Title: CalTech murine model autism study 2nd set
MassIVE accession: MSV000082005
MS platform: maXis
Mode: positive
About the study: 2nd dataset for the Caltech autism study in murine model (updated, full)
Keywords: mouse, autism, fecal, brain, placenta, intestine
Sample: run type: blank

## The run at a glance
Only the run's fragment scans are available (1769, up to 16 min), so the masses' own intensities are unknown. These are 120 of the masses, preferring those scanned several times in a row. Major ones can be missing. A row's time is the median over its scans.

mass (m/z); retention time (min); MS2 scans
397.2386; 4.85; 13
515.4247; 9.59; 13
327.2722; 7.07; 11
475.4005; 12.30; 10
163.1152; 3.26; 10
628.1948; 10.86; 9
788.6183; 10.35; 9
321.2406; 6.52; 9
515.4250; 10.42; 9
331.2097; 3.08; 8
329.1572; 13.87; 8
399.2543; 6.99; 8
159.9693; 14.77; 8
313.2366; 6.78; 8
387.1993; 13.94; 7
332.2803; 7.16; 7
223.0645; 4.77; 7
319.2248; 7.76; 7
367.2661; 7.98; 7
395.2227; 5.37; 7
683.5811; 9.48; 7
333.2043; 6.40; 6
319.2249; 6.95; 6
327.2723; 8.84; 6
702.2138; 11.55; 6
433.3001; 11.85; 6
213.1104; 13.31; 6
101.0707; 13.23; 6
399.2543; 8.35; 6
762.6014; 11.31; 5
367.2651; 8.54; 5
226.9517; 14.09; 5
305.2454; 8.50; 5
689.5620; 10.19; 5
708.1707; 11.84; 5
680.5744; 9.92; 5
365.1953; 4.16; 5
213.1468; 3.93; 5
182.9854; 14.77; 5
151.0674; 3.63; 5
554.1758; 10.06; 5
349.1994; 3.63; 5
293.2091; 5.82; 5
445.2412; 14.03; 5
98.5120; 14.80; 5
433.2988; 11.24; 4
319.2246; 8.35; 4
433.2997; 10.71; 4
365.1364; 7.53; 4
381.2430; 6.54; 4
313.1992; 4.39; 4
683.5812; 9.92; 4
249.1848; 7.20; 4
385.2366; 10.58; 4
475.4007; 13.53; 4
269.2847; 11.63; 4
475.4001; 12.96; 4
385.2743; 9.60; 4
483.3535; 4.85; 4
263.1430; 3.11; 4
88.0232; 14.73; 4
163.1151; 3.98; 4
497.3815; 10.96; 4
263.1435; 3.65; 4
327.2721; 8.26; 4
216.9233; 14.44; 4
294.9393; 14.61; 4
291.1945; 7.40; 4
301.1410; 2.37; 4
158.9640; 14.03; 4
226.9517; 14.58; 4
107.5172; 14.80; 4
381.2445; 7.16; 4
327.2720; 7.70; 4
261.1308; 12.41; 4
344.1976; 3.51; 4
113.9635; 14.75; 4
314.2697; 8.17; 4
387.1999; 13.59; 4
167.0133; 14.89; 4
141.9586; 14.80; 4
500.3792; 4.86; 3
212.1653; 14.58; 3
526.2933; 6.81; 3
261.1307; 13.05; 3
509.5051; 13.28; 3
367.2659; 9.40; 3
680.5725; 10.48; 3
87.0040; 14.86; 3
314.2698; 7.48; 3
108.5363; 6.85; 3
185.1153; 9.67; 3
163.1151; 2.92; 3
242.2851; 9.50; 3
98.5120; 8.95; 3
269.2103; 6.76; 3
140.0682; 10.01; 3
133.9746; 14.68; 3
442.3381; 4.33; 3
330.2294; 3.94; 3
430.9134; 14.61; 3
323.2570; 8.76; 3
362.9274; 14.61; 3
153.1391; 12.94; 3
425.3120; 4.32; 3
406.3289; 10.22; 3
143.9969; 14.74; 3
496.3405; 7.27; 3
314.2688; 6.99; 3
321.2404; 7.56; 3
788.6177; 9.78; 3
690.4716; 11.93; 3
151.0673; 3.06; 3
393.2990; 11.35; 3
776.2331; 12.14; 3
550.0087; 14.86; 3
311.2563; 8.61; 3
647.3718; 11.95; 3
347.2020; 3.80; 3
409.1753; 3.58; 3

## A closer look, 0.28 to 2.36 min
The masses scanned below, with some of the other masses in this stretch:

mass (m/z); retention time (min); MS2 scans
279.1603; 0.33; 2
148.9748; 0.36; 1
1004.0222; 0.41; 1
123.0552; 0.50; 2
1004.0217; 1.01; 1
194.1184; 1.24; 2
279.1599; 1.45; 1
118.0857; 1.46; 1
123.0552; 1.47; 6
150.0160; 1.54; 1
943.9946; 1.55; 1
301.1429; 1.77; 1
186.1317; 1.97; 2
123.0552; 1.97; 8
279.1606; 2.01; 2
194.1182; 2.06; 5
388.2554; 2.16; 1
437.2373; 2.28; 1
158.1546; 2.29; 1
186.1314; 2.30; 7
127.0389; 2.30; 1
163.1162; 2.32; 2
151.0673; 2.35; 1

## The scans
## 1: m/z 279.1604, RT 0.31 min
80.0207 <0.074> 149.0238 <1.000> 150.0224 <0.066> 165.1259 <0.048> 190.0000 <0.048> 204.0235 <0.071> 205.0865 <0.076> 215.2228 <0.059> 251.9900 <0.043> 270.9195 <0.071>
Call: Tentatively Dibutyl phthalate, CCCCOC(=O)c1ccccc1C(=O)OCCCC or a related isomer (C16H22O4, [M+H]+). Class: Benzene and substituted derivatives.
Candidates for C16H22O4 [M+H]+, with the chance of each:
- Dibutyl phthalate, CCCCOC(=O)c1ccccc1C(=O)OCCCC (0.45)
- Butyl isobutyl phthalate, CCCCOC(=O)c1ccccc1C(=O)OCC(C)C (0.10)
- Diisobutyl phthalate, CC(C)COC(=O)c1ccccc1C(=O)OCC(C)C (0.04)
- Octyl hydrogen phthalate, CCCCCCCCOC(=O)c1ccccc1C(=O)O (0.03)
- none of these (0.38)
Assigned peaks:
- 205.0865 C12H13O3+
- 149.0238 C8H5O3+

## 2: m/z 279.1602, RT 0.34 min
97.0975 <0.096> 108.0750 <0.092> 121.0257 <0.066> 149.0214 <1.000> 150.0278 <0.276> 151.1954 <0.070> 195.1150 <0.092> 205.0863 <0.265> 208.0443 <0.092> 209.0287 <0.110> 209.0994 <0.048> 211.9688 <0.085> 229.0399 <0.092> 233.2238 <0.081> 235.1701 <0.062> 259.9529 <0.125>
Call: The ion is C16H23O4+. This scan alone may not settle the call. Much of the strong signal is not assigned to this ion.

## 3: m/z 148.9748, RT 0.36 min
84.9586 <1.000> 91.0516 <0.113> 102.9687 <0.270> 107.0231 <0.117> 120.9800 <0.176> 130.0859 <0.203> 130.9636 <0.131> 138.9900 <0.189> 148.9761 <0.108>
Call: Reads as inorganic or metal-containing ion.

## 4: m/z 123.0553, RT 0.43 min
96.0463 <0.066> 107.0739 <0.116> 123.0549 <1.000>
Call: Best ion formula, uncertain: C6H7N2O+. Another ion of the same compound would help confirm this.

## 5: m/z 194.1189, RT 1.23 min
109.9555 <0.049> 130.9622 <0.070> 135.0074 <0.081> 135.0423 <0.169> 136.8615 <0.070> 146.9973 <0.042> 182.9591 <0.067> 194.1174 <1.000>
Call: Best ion formula, uncertain: C11H16NO2+. This scan alone may not settle the call.

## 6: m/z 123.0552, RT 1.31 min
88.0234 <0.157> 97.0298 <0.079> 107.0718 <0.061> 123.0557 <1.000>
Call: Best ion formula, uncertain: C6H7N2O+.

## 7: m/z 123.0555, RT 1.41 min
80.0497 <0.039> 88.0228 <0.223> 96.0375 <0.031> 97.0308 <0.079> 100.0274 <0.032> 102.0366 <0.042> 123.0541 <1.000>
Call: The ion is C6H7N2O+.

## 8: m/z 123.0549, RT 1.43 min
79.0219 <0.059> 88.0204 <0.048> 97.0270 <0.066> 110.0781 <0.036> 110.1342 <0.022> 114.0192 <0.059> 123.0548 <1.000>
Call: Best ion formula, uncertain: C6H7N2O+.

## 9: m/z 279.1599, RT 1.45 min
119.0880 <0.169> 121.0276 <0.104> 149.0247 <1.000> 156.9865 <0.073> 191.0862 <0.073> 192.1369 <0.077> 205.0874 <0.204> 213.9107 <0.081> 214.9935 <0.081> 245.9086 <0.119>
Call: Likely formula C16H22O4 ([M+H]+, ion C16H23O4+). Class: Benzene and substituted derivatives.
Candidates for C16H22O4 [M+H]+, with the chance of each:
- Dibutyl phthalate, CCCCOC(=O)c1ccccc1C(=O)OCCCC (0.47)
- Diisobutyl phthalate, CC(C)COC(=O)c1ccccc1C(=O)OCC(C)C (0.04)
- none of these (0.49)
Assigned peaks:
- 205.0874 C12H13O3+
- 191.0862 C15H11+
- 149.0247 C8H5O3+
- 121.0276 C7H5O2+

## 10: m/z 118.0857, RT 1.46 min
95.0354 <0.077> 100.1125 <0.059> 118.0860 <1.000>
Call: Best ion formula, uncertain: C5H12NO2+. This scan alone may not settle the call.

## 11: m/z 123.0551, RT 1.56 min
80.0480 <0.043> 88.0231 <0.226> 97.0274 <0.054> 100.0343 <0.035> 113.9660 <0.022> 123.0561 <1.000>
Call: The ion is C6H7N2O+. This scan alone may not settle the call.

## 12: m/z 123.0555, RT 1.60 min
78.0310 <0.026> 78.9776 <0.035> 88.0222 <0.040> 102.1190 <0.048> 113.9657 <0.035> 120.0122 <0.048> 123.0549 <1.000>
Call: Likely formula C6H6N2O ([M+H]+, ion C6H7N2O+).

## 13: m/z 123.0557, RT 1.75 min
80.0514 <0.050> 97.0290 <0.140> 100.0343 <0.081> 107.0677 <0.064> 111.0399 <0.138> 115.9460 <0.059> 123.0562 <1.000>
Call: Best ion formula, uncertain: C6H7N2O+. This scan alone may not settle the call.

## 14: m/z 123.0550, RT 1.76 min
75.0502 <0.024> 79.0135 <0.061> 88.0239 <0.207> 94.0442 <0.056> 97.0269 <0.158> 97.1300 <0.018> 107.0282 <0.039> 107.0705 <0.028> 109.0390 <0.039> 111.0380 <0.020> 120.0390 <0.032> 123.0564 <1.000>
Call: Best ion formula, uncertain: C6H7N2O+. This scan alone may not settle the call.

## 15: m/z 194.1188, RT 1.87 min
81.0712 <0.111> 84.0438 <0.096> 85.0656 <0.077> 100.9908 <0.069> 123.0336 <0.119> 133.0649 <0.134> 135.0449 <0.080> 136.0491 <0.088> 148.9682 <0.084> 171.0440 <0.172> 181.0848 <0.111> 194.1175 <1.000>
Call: Best ion formula, uncertain: C11H16NO2+. The call may need more than this one scan.

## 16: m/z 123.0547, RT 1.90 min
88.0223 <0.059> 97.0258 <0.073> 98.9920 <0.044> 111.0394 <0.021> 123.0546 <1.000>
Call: Best ion formula, uncertain: C6H7N2O+. This scan alone may not settle the call.

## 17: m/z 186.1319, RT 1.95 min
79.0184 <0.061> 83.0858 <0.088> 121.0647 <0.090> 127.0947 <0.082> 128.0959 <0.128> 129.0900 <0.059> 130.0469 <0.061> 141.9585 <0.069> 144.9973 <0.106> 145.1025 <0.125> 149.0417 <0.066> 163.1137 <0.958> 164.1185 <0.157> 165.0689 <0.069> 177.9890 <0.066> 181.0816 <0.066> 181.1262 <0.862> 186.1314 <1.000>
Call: Low-mass fragments fit 83.0858 C6H11+.

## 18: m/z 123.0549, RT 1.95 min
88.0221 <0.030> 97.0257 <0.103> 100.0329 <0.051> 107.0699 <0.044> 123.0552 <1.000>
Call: Best ion formula, uncertain: C6H7N2O+. This scan alone may not settle the call.

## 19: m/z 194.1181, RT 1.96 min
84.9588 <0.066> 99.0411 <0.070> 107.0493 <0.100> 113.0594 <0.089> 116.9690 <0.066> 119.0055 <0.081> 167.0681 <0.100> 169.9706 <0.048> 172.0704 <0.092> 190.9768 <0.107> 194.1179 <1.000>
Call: Best ion formula, uncertain: C11H16NO2+.

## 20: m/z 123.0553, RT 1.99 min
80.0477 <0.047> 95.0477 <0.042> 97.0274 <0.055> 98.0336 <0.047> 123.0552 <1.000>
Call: Best ion formula, uncertain: C6H7N2O+.

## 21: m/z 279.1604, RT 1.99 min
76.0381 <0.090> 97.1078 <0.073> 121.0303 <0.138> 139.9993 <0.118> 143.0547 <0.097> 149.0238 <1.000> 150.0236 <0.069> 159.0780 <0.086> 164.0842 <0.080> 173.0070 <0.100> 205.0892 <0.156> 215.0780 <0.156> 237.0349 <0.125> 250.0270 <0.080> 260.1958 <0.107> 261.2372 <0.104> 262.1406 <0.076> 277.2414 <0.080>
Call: Tentatively Dibutyl phthalate, CCCCOC(=O)c1ccccc1C(=O)OCCCC or a related isomer (C16H22O4, [M+H]+).

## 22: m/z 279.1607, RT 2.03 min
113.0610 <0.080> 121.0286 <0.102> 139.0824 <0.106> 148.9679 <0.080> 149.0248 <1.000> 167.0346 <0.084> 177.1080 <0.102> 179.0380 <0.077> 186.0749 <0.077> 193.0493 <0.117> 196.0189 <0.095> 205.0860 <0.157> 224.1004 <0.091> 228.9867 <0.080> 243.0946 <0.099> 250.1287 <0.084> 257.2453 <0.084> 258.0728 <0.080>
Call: Likely formula C16H22O4 ([M+H]+, ion C16H23O4+). Class: Benzene and substituted derivatives.
Candidates for C16H22O4 [M+H]+, with the chance of each:
- Dibutyl phthalate, CCCCOC(=O)c1ccccc1C(=O)OCCCC (0.06)
- Diisobutyl phthalate, CC(C)COC(=O)c1ccccc1C(=O)OCC(C)C (0.04)
- none of these (0.90)
Assigned peaks:
- 205.0860 C12H13O3+
- 193.0493 C10H9O4+
- 167.0346 C8H7O4+
- 149.0248 C8H5O3+
- 121.0286 C7H5O2+
- 113.0610 C6H9O2+

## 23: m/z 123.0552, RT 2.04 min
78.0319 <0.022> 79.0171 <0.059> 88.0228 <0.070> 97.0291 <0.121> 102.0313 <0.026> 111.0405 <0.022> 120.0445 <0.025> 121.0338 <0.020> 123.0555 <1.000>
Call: Best ion formula, uncertain: C6H7N2O+. This scan alone may not settle the call.

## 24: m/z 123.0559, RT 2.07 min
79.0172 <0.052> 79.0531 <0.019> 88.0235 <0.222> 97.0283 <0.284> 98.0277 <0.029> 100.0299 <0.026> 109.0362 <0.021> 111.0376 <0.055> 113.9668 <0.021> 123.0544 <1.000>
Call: Best ion formula, uncertain: C6H7N2O+. This scan alone may not settle the call.

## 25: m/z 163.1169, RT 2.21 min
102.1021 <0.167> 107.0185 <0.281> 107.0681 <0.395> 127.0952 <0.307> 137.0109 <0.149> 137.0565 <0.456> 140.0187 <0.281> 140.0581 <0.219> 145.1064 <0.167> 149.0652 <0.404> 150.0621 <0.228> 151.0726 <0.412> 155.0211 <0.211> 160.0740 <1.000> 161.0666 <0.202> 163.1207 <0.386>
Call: Mass differences fit H2O to 145.1064, 2 H2O to 127.0952. Low-mass fragments fit 102.1021 C4H12N3+.

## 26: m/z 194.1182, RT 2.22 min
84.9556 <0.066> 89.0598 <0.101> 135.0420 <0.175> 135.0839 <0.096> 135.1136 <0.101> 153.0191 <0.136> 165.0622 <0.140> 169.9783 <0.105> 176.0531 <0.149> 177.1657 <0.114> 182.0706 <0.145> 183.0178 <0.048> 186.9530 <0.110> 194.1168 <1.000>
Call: Best ion formula, uncertain: C11H16NO2+. This scan alone may not settle the call.

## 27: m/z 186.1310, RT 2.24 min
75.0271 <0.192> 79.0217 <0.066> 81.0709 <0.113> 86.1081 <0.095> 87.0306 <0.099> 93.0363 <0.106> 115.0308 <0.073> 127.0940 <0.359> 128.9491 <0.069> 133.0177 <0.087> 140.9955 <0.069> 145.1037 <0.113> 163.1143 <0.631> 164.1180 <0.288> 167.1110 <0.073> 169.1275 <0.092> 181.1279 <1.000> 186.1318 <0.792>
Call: Low-mass fragments fit 81.0709 C6H9+.

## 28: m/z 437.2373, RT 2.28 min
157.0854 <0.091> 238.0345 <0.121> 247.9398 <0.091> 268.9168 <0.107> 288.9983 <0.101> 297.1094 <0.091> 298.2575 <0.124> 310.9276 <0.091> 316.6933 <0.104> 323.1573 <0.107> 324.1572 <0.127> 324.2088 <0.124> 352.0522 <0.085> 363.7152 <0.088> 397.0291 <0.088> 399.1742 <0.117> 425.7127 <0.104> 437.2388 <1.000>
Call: Best ion formula, uncertain: C18H38NaO10+. Another ion of the same compound would help confirm this.

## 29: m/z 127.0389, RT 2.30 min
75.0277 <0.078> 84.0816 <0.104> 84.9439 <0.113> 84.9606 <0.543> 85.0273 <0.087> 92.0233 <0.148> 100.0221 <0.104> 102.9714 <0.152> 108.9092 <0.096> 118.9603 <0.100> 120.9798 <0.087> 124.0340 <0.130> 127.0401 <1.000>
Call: Mass differences fit C2H2O to 85.0273.

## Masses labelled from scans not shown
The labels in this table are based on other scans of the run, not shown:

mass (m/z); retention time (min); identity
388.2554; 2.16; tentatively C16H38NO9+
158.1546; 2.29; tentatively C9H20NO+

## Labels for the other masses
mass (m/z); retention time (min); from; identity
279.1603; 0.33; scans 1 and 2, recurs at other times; tentatively Dibutyl phthalate or an isomer, C16H22O4 [M+H]+, usually a lab contaminant (perhaps background, or a peak's tail)
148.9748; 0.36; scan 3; probably an inorganic or metal-containing ion
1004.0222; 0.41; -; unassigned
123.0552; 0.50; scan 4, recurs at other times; tentatively C6H7N2O+ (perhaps background, or a peak's tail)
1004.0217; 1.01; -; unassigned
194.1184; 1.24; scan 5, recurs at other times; tentatively C11H16NO2+ (perhaps background, or a peak's tail)
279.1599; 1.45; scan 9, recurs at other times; probably C16H22O4 [M+H]+ (perhaps background, or a peak's tail)
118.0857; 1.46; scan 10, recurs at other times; tentatively C5H12NO2+ (perhaps background, or a peak's tail)
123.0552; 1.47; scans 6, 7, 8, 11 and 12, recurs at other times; probably C6H6N2O [M+H]+ (perhaps background, or a peak's tail)
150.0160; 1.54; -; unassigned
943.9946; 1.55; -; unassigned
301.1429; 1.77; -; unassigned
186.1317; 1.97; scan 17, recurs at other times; unassigned (perhaps background, or a peak's tail)
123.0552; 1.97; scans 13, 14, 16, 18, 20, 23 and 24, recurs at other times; tentatively C6H7N2O+ (perhaps background, or a peak's tail)
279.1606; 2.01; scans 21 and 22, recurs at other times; tentatively Dibutyl phthalate or an isomer, C16H22O4 [M+H]+, usually a lab contaminant (perhaps background, or a peak's tail)
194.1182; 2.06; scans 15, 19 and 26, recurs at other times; tentatively C11H16NO2+ (perhaps background, or a peak's tail)
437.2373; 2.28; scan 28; tentatively C18H38NaO10+
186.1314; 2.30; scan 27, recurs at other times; unassigned (perhaps background, or a peak's tail)
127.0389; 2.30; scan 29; unassigned
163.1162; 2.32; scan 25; unassigned
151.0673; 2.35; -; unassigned